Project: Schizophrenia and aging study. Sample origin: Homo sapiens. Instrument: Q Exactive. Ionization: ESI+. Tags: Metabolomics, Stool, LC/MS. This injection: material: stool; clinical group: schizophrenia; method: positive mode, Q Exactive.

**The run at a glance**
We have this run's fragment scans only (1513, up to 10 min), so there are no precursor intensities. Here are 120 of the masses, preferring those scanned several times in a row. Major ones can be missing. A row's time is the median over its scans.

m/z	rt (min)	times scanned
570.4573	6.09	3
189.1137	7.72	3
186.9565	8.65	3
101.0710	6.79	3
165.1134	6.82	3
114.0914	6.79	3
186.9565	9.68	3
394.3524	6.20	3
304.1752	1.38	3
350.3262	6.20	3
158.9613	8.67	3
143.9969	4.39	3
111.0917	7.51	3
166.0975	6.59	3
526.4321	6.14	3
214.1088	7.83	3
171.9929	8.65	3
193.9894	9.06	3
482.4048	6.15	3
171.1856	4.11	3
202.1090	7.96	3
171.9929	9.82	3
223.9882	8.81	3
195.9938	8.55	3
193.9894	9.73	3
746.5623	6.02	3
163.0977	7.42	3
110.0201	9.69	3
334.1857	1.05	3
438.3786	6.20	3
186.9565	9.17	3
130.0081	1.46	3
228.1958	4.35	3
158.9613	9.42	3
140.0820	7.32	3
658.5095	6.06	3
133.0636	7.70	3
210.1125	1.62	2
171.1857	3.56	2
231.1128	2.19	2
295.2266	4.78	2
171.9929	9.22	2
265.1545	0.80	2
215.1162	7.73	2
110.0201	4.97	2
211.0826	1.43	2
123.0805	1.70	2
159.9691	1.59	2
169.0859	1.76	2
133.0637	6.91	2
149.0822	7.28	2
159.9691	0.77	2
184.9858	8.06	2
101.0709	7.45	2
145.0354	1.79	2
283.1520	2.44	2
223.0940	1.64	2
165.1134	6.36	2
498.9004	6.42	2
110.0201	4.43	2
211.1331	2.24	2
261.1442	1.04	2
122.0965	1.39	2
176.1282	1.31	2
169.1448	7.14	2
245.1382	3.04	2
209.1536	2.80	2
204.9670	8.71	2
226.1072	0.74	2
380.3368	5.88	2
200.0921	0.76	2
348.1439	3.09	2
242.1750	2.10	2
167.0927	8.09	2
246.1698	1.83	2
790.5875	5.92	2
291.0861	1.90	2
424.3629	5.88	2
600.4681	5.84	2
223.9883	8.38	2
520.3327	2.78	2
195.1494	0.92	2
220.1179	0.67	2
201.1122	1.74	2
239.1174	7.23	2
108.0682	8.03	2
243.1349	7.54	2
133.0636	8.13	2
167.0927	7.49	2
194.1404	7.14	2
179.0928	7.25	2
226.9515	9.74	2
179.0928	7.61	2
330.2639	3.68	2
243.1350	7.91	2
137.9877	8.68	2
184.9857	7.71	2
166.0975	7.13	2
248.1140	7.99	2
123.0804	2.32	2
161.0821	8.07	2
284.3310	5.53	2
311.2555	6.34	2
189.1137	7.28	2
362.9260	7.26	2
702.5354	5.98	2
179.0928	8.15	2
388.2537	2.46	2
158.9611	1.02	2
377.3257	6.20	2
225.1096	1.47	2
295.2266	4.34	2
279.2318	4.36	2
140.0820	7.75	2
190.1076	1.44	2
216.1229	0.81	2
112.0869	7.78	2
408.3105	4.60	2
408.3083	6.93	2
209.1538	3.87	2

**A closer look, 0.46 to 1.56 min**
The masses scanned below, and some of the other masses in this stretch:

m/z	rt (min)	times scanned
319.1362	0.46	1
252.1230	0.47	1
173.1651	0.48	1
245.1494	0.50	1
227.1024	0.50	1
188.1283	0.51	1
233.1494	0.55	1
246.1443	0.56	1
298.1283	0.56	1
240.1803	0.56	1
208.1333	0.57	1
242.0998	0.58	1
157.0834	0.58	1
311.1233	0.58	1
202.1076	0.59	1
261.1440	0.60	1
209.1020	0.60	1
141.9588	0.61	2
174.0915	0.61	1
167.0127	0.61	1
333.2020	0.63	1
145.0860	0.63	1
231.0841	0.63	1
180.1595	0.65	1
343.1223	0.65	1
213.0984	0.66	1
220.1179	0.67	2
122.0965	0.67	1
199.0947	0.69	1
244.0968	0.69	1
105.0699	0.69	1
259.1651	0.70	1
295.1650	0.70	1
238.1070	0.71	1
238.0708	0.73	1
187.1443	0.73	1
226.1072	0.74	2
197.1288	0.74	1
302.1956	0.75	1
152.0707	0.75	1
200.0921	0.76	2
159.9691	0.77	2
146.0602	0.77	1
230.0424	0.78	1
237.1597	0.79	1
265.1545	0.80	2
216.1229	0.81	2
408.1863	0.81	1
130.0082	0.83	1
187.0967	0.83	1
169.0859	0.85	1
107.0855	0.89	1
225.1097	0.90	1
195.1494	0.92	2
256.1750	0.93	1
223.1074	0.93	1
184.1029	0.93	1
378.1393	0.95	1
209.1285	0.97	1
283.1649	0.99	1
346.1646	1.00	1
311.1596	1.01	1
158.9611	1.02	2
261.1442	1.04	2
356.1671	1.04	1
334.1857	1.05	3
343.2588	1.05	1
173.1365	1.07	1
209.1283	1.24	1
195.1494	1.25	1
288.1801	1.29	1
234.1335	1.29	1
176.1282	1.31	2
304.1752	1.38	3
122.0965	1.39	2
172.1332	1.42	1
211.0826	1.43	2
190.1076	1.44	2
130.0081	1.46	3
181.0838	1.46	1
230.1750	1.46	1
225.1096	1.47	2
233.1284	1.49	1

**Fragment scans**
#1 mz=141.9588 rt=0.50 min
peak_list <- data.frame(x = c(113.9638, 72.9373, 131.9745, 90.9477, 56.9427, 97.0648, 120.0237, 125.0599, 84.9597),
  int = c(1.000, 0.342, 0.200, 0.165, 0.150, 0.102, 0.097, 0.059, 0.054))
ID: Likely inorganic or metal-containing ion.

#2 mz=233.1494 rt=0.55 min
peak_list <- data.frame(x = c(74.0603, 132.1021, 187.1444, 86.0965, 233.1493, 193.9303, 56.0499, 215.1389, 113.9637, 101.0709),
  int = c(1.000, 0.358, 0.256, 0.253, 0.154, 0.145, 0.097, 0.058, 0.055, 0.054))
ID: C10H21N2O4+; most likely C10H20N2O4 as [M+H]+. No structure assigned.
Peak assignments:
  56.0499 C3H6N+
  74.0603 C3H8NO+
  86.0965 C5H12N+
  101.0709 C4H9N2O+
  132.1021 C6H14NO2+
  187.1444 C9H19N2O2+ (CH2O2 lost)
  215.1389 C10H19N2O3+ (H2O lost)
  233.1493 C10H21N2O4+ (precursor)

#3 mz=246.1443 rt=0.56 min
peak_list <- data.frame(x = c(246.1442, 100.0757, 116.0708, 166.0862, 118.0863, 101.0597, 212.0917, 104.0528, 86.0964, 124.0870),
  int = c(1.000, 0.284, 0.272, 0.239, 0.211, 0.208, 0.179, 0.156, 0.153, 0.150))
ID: C10H20N3O4+; most likely C10H19N3O4 as [M+H]+. No structure assigned.
Ranked candidates for C10H19N3O4 [M+H]+:
  Asparaginyl-Isoleucine, CCC(C)C(NC(=O)C(N)CC(N)=O)C(=O)O, p=6%
  Asn-Leu, CC(C)CC(NC(=O)C(N)CC(N)=O)C(=O)O, p=5%
  other, p=89%
Peak assignments:
  86.0964 C5H12N+
  100.0757 C5H10NO+
  101.0597 C5H9O2+
  116.0708 C5H10NO2+
  118.0863 C5H12NO2+
  124.0870 C6H10N3+
  166.0862 C9H12NO2+
  246.1442 C10H20N3O4+ (precursor)

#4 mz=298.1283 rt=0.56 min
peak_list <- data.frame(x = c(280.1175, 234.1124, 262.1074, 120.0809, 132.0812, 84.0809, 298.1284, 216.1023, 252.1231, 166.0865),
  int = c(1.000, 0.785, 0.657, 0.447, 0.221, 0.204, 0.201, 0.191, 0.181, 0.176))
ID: C14H20NO6+; most likely C14H19NO6 as [M+H]+. No structure assigned.
Ranked candidates for C14H19NO6 [M+H]+:
  O=C(O)C(Cc1ccccc1)NCC1(O)OCC(O)C1O, p=24%
  O=C(O)C(Cc1ccccc1)NCC(=O)C(O)C(O)CO, p=19%
  other, p=57%
Peak assignments:
  84.0809 C5H10N+
  120.0809 C8H10N+
  132.0812 C9H10N+
  166.0865 C9H12NO2+
  216.1023 C13H14NO2+
  234.1124 C13H16NO3+ (CH2O2 + H2O lost)
  252.1231 C13H18NO4+ (CH2O2 lost)
  262.1074 C14H16NO4+ (2 H2O lost)
  280.1175 C14H18NO5+ (H2O lost)
  298.1284 C14H20NO6+ (precursor)

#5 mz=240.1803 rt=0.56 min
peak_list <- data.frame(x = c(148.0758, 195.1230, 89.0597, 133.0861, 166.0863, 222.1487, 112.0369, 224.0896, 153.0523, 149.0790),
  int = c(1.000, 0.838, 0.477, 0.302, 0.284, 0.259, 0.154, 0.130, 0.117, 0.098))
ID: Composition C10H26NO5+; not identified further. A better scan would help confirm this. Some main peaks are unassigned, so the spectrum may be mixed.

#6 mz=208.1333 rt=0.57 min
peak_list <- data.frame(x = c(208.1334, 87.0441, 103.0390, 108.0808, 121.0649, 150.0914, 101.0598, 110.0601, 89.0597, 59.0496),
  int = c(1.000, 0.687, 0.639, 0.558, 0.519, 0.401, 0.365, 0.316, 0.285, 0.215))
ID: Ion formula probably C12H18NO2+.
Peak assignments:
  59.0496 C3H7O+
  87.0441 C4H7O2+
  101.0598 C5H9O2+
  108.0808 C7H10N+
  110.0601 C6H8NO+ (C6H10O lost)
  121.0649 C8H9O+ (C4H9NO lost)
  150.0914 C9H12NO+ (C3H6O lost)
  208.1334 C12H18NO2+ (precursor)

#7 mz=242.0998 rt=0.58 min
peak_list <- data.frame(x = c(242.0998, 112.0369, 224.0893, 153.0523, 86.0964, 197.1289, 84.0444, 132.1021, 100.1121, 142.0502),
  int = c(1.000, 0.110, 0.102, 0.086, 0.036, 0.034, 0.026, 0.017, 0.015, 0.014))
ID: [M+Na]+ of C9H17NO5, probably pantothenic acid, CC(C)(CO)C(O)C(=O)NCCC(=O)O.
Ranked candidates for C9H17NO5 [M+Na]+:
  pantothenic acid, CC(C)(CO)C(O)C(=O)NCCC(=O)O, p=79%
  other, p=21%
Peak assignments:
  84.0444 C4H6NO+
  86.0964 C5H12N+
  100.1121 C6H14N+
  112.0369 C3H7NNaO2+
  132.1021 C6H14NO2+
  142.0502 C6H8NO3+
  153.0523 C6H10NaO3+ (C3H7NO2 lost)
  224.0893 C9H15NNaO4+ (H2O lost)
  242.0998 C9H17NNaO5+ (precursor)

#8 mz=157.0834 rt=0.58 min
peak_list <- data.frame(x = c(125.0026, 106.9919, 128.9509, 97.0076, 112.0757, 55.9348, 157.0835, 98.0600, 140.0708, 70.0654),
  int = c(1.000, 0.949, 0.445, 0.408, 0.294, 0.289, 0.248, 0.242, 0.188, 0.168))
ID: Fragments with one fitting formula: 112.0757 C6H10NO+, 98.0600 C5H8NO+.

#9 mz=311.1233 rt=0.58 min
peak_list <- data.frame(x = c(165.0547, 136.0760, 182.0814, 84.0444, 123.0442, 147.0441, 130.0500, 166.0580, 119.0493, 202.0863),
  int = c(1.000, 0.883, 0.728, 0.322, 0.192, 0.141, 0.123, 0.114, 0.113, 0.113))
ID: [M+H]+, C14H18N2O6, NC(CCC(O)=NC(Cc1ccc(O)cc1)C(=O)O)C(=O)O, Glutamyltyrosine [level 2].
Peak assignments:
  84.0444 C4H6NO+
  119.0493 C8H7O+
  123.0442 C7H7O2+
  130.0500 C5H8NO3+
  136.0760 C8H10NO+ tyrosine immonium
  147.0441 C9H7O2+
  165.0547 C9H9O3+ (piece *C(Cc1ccc(O)cc1)C(=O)O)
  182.0814 C9H12NO3+
  202.0863 C12H12NO2+

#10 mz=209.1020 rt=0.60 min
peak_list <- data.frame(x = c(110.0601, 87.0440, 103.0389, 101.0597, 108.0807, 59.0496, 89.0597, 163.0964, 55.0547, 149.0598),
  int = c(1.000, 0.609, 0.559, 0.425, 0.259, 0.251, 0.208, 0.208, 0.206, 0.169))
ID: Composition C8H17O6+; not identified further.
Peak assignments:
  55.0547 C4H7+
  59.0496 C3H7O+
  87.0440 C4H7O2+
  89.0597 C4H9O2+
  101.0597 C5H9O2+
  103.0389 C4H7O3+
  163.0964 C7H15O4+ (CH2O2 lost)

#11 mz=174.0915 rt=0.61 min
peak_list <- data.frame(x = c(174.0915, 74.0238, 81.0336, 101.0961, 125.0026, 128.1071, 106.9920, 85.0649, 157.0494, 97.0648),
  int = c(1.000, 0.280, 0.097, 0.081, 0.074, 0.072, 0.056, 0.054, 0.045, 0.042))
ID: Composition C11H12NO+; not identified further. A better scan would help confirm this.

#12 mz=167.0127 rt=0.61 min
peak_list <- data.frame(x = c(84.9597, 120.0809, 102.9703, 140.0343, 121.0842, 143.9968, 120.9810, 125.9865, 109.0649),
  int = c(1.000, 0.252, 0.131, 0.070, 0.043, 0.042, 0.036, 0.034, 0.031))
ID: Probably not a sample metabolite as such: calcium adduct ion, CaC5H7N2O2+.

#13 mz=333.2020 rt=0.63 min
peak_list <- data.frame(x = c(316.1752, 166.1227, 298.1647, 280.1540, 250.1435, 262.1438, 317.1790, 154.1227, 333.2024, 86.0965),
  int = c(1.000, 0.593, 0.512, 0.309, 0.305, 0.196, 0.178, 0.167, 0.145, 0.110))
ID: Composition C15H29N2O6+; not identified further.
Peak assignments:
  86.0965 C5H12N+
  154.1227 C9H16NO+
  166.1227 C10H16NO+
  250.1435 C14H20NO3+
  262.1438 C15H20NO3+
  280.1540 C15H22NO4+ (2 H2O + NH3 lost)
  298.1647 C15H24NO5+ (H2O + NH3 lost)
  316.1752 C15H26NO6+ (NH3 lost)
  333.2024 C15H29N2O6+ (precursor)

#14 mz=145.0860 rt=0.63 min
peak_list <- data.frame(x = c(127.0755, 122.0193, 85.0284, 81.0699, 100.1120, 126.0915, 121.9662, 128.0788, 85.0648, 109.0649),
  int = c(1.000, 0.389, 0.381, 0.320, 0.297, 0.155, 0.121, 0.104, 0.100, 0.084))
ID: C7H13O3+; most likely C7H12O3 as [M+H]+. No structure assigned.
Ranked candidates for C7H12O3 [M+H]+:
  3-(oxolan-2-yl)propanoic acid, O=C(O)CCC1CCCO1, p=6%
  5-(2-hydroxypropyl)oxolan-2-one, CC(O)CC1CCC(=O)O1, p=4%
  other, p=90%
Peak assignments:
  81.0699 C6H9+ (CH2O2 + H2O lost)
  85.0284 C4H5O2+ (C3H8O lost)
  85.0648 C5H9O+ (C2H4O2 lost)
  109.0649 C7H9O+ (2 H2O lost)
  127.0755 C7H11O2+ (H2O lost)

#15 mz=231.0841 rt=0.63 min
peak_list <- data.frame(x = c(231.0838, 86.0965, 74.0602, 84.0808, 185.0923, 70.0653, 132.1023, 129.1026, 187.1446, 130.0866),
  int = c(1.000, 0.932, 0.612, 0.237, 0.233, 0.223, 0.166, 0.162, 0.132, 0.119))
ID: Fragments with one fitting formula: 84.0808 C5H10N+, 74.0602 C3H8NO+, 70.0653 C4H8N+.

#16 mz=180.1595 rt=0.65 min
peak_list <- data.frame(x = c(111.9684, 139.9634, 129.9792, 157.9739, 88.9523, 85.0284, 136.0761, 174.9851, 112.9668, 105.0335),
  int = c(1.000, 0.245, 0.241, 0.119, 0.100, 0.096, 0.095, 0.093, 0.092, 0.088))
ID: Likely inorganic or metal-containing ion. A better scan would help confirm this.

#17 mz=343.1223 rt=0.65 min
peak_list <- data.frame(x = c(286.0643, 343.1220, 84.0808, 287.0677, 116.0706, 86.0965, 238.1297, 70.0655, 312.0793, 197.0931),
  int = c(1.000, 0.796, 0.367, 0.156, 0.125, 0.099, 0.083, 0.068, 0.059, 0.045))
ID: C17H19N4O2S+; most likely C17H18N4O2S as [M+H]+. No structure assigned.
Ranked candidates for C17H18N4O2S [M+H]+:
  CN1CCN(C2=Nc3ccccc3Nc3sc(C(=O)O)cc32)CC1, p=43%
  other, p=57%
Peak assignments:
  70.0655 C4H8N+
  84.0808 C5H10N+
  86.0965 C5H12N+
  116.0706 C5H10NO2+
  286.0643 C14H12N3O2S+ (C3H7N lost)
  343.1220 C17H19N4O2S+ (precursor)

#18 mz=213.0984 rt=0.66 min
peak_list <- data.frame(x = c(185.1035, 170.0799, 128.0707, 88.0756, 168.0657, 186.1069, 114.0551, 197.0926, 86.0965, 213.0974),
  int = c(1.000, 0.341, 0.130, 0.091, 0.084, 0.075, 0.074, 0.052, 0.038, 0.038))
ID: Ion formula probably C8H13N4O3+.
Peak assignments:
  88.0756 C4H10NO+
  114.0551 C5H8NO2+ (C3H5N3O lost)
  128.0707 C6H10NO2+ (C2H3N3O lost)
  170.0799 C6H10N4O2+•
  185.1035 C7H13N4O2+ (CO lost)
  213.0974 C8H13N4O3+ (precursor)

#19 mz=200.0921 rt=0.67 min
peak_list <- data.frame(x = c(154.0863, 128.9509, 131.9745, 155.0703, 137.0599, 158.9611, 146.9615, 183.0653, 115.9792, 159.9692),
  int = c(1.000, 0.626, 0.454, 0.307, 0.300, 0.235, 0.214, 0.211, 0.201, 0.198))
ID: Ion formula probably C9H14NO4+. A better scan would help confirm this.

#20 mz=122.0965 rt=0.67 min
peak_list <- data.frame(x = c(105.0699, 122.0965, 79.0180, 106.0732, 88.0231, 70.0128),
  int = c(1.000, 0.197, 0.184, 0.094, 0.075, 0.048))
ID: Composition C8H12N+; not identified further.
Peak assignments:
  105.0699 C8H9+ (NH3 lost)
  122.0965 C8H12N+ (precursor)

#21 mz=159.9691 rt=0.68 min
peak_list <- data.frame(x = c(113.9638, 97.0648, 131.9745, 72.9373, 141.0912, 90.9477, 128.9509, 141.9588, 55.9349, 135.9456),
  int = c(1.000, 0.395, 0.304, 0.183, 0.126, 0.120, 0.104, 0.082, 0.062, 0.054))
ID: Likely inorganic or metal-containing ion.

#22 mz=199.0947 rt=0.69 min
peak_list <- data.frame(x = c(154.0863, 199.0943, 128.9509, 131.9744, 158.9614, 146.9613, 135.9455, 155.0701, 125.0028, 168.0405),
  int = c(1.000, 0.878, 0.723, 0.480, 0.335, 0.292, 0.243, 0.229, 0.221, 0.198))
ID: Fragments with one fitting formula: 155.0701 C8H11O3+, 154.0863 C8H12NO2+.

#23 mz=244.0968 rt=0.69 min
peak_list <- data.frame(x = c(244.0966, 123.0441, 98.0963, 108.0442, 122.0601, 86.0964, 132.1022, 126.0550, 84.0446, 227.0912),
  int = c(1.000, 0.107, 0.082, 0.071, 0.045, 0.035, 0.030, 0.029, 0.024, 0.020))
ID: Ion formula probably C14H14NO3+.

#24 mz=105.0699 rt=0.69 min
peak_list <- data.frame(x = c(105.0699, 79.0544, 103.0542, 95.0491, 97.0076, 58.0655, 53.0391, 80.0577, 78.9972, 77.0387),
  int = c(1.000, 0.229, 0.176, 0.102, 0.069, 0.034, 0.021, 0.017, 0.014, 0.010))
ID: Composition C8H9+; not identified further. A better scan would help confirm this.

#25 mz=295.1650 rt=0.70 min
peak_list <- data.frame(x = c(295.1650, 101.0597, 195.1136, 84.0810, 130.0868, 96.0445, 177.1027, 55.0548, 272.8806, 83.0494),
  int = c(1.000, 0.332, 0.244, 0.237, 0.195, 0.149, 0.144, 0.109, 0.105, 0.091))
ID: C15H23N2O4+; most likely C15H22N2O4 as [M+H]+. No structure assigned.
Peak assignments:
  55.0548 C4H7+
  83.0494 C5H7O+
  84.0810 C5H10N+
  96.0445 C5H6NO+
  101.0597 C5H9O2+
  130.0868 C6H12NO2+
  177.1027 C10H13N2O+
  195.1136 C10H15N2O2+
  295.1650 C15H23N2O4+ (precursor)

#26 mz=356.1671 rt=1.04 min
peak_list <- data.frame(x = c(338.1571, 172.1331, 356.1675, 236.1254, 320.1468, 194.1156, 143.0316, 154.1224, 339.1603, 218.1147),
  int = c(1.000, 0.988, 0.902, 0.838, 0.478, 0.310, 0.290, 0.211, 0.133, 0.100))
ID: C15H27NNaO7+; most likely C15H27NO7 as [M+Na]+. No structure assigned.
Peak assignments:
  143.0316 C4H8NaO4+
  154.1224 C9H16NO+
  172.1331 C9H18NO2+
  194.1156 C9H17NNaO2+
  218.1147 C11H17NNaO2+
  236.1254 C11H19NNaO3+
  338.1571 C15H25NNaO6+ (H2O lost)
  356.1675 C15H27NNaO7+ (precursor)

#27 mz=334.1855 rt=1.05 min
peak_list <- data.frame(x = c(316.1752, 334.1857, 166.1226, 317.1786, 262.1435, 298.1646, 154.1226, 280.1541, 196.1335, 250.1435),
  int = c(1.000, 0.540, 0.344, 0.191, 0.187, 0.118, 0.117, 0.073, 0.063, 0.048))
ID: Elutes with scan 26, and together they fit one molecule, C15H27NO7, as [M+Na]+ there and [M+H]+ here. The ion is then C15H28NO7+.
Peak assignments:
  154.1226 C9H16NO+
  166.1226 C10H16NO+
  196.1335 C11H18NO2+
  250.1435 C14H20NO3+
  262.1435 C15H20NO3+
  280.1541 C15H22NO4+ (3 H2O lost)
  298.1646 C15H24NO5+ (2 H2O lost)
  316.1752 C15H26NO6+ (H2O lost)
  334.1857 C15H28NO7+ (precursor)

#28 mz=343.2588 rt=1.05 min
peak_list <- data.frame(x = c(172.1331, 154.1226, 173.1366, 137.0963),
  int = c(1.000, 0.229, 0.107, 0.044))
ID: Composition C18H35N2O4+; not identified further.
Peak assignments:
  137.0963 C9H13O+
  154.1226 C9H16NO+
  172.1331 C9H18NO2+

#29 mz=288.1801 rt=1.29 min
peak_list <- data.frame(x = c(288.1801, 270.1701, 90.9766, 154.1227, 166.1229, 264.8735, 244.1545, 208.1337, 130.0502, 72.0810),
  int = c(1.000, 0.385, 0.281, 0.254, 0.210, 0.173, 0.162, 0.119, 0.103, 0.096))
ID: Ion formula probably C14H26NO5+.
Peak assignments:
  72.0810 C4H10N+
  130.0502 C5H8NO3+
  154.1227 C9H16NO+
  166.1229 C10H16NO+
  208.1337 C12H18NO2+
  244.1545 C12H22NO4+ (C2H4O lost)
  270.1701 C14H24NO4+ (H2O lost)
  288.1801 C14H26NO5+ (precursor)

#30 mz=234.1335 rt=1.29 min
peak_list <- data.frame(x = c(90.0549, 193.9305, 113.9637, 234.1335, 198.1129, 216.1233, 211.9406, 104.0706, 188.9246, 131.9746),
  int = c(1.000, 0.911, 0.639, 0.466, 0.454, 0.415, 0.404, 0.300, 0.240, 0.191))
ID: C10H20NO5+; most likely C10H19NO5 as [M+H]+. No structure assigned.

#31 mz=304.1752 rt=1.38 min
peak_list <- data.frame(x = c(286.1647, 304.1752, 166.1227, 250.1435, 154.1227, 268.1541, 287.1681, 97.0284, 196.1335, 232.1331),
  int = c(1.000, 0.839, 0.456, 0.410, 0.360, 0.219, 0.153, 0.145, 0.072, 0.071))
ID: C14H26NO6+; most likely C14H25NO6 as [M+H]+. No structure assigned.
Ranked candidates for C14H25NO6 [M+H]+:
  O=C(O)CC1(CNCC2(O)OCC(O)C2O)CCCCC1 (in silico), p=14%
  CC(C)CC1CC(=O)N(CC2(O)OCC(O)C(O)C2O)C1, p=3%
  other, p=83%
Peak assignments:
  97.0284 C5H5O2+
  154.1227 C9H16NO+
  166.1227 C10H16NO+
  196.1335 C11H18NO2+
  232.1331 C14H18NO2+
  250.1435 C14H20NO3+ (3 H2O lost)
  268.1541 C14H22NO4+ (2 H2O lost)
  286.1647 C14H24NO5+ (H2O lost)
  304.1752 C14H26NO6+ (precursor)

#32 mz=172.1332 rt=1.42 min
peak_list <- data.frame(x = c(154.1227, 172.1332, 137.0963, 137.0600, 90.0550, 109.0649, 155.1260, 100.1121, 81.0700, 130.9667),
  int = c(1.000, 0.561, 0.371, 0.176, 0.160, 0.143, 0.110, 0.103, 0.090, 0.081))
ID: Composition C9H18NO2+; not identified further.
Ranked candidates for C9H17NO2 [M+H]+:
  gabapentin, NCC1(CC(=O)O)CCCCC1, p=49%
  other, p=51%
Peak assignments:
  81.0700 C6H9+ (C3H9NO2 lost)
  90.0550 C3H8NO2+ (C6H10 lost)
  100.1121 C6H14N+ (C3H4O2 lost)
  109.0649 C7H9O+
  137.0963 C9H13O+ (H2O + NH3 lost)
  154.1227 C9H16NO+ (H2O lost)
  172.1332 C9H18NO2+ (precursor)

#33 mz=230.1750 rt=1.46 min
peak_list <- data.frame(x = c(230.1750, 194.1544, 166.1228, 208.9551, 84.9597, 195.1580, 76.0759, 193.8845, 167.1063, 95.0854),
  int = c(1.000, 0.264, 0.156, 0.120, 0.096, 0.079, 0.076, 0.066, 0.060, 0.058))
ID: Ion formula probably C12H24NO3+.

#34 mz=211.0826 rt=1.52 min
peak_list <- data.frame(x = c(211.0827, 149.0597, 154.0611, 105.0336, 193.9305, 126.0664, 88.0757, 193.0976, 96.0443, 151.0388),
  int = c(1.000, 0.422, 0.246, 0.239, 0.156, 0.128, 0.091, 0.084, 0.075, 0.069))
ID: C8H11N4O3+; most likely C8H10N4O3 as [M+H]+. No structure assigned.

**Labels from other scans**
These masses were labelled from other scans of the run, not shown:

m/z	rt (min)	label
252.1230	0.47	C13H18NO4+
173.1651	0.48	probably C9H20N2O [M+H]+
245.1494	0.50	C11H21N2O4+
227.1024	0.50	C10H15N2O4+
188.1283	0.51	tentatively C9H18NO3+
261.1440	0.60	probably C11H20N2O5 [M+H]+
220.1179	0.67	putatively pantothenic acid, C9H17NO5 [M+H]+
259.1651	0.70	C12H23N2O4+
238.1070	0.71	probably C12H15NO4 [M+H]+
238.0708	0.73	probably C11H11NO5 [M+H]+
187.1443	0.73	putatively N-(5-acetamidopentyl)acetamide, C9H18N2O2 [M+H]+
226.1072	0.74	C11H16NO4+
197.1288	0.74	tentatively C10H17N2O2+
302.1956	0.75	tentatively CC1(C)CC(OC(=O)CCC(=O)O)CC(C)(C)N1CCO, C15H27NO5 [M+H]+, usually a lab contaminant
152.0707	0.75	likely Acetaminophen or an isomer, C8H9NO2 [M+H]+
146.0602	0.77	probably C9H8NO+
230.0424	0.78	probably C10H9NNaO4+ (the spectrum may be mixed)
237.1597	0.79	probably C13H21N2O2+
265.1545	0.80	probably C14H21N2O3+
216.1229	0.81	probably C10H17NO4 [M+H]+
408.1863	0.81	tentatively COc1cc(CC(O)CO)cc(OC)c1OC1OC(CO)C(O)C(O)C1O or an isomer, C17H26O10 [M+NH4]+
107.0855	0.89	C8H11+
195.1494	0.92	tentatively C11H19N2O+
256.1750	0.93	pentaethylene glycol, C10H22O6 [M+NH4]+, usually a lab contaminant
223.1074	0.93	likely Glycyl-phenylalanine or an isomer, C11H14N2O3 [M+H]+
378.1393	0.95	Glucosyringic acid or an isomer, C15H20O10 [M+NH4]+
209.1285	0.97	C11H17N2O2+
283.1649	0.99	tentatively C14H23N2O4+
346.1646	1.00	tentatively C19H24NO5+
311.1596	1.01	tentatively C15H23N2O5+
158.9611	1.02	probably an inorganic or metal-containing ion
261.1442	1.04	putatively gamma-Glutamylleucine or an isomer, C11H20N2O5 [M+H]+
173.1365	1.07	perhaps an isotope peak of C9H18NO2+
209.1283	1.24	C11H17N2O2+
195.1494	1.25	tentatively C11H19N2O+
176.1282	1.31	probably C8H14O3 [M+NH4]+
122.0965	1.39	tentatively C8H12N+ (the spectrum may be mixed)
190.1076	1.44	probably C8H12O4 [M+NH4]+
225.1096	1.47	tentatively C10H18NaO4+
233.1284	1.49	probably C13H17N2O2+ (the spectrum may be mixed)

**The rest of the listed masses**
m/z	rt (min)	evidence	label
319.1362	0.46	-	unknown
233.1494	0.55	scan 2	probably C10H20N2O4 [M+H]+
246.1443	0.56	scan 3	probably C10H19N3O4 [M+H]+
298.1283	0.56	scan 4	probably C14H19NO6 [M+H]+
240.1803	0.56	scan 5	probably C10H26NO5+ (the spectrum may be mixed)
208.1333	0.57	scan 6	tentatively C12H18NO2+
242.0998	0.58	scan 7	likely pantothenic acid, C9H17NO5 [M+Na]+
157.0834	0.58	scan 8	unknown
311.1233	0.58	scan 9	putatively Glutamyltyrosine, C14H18N2O6 [M+H]+
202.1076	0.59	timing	probably [M+H-H2O]+ of the molecule that gives 220.1179 (putatively pantothenic acid)
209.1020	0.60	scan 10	C8H17O6+
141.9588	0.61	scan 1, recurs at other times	probably an inorganic or metal-containing ion (perhaps background, or a peak's tail)
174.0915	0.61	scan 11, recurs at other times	probably C11H12NO+ (perhaps background, or a peak's tail)
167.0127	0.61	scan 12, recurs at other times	probably a calcium adduct ion (perhaps background, or a peak's tail)
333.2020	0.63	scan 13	C15H29N2O6+
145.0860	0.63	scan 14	probably C7H12O3 [M+H]+
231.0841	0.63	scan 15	unknown
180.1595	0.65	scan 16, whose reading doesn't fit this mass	unknown
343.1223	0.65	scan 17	probably C17H18N4O2S [M+H]+
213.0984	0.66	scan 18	tentatively C8H13N4O3+
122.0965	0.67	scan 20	C8H12N+
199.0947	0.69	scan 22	unknown
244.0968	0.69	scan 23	tentatively C14H14NO3+
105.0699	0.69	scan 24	probably C8H9+
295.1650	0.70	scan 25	probably C15H22N2O4 [M+H]+
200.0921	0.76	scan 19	tentatively C9H14NO4+
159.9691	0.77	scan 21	probably an inorganic or metal-containing ion
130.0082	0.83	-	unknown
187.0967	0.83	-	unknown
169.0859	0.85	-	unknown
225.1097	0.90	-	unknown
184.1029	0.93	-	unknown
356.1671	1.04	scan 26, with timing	probably [M+Na]+ of the molecule that gives 334.1857 (C15H27NO7)
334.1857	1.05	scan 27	probably C15H27NO7 [M+H]+
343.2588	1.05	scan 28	C18H35N2O4+
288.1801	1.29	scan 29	tentatively C14H26NO5+
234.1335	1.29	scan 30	probably C10H19NO5 [M+H]+
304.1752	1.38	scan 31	probably C14H25NO6 [M+H]+
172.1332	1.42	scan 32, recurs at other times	C9H18NO2+ (perhaps background, or a peak's tail)
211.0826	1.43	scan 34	probably C8H10N4O3 [M+H]+
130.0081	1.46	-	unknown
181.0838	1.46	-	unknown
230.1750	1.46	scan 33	tentatively C12H24NO3+

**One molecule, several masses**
- At 0.67 min, 2 masses probably come from one molecule, putatively pantothenic acid (C9H17NO5): 220.1179 [M+H]+ and 202.1076 [M+H-H2O]+.
- At 1.05 min, 2 masses probably come from one molecule, C15H27NO7: 334.1857 [M+H]+ and 356.1671 [M+Na]+.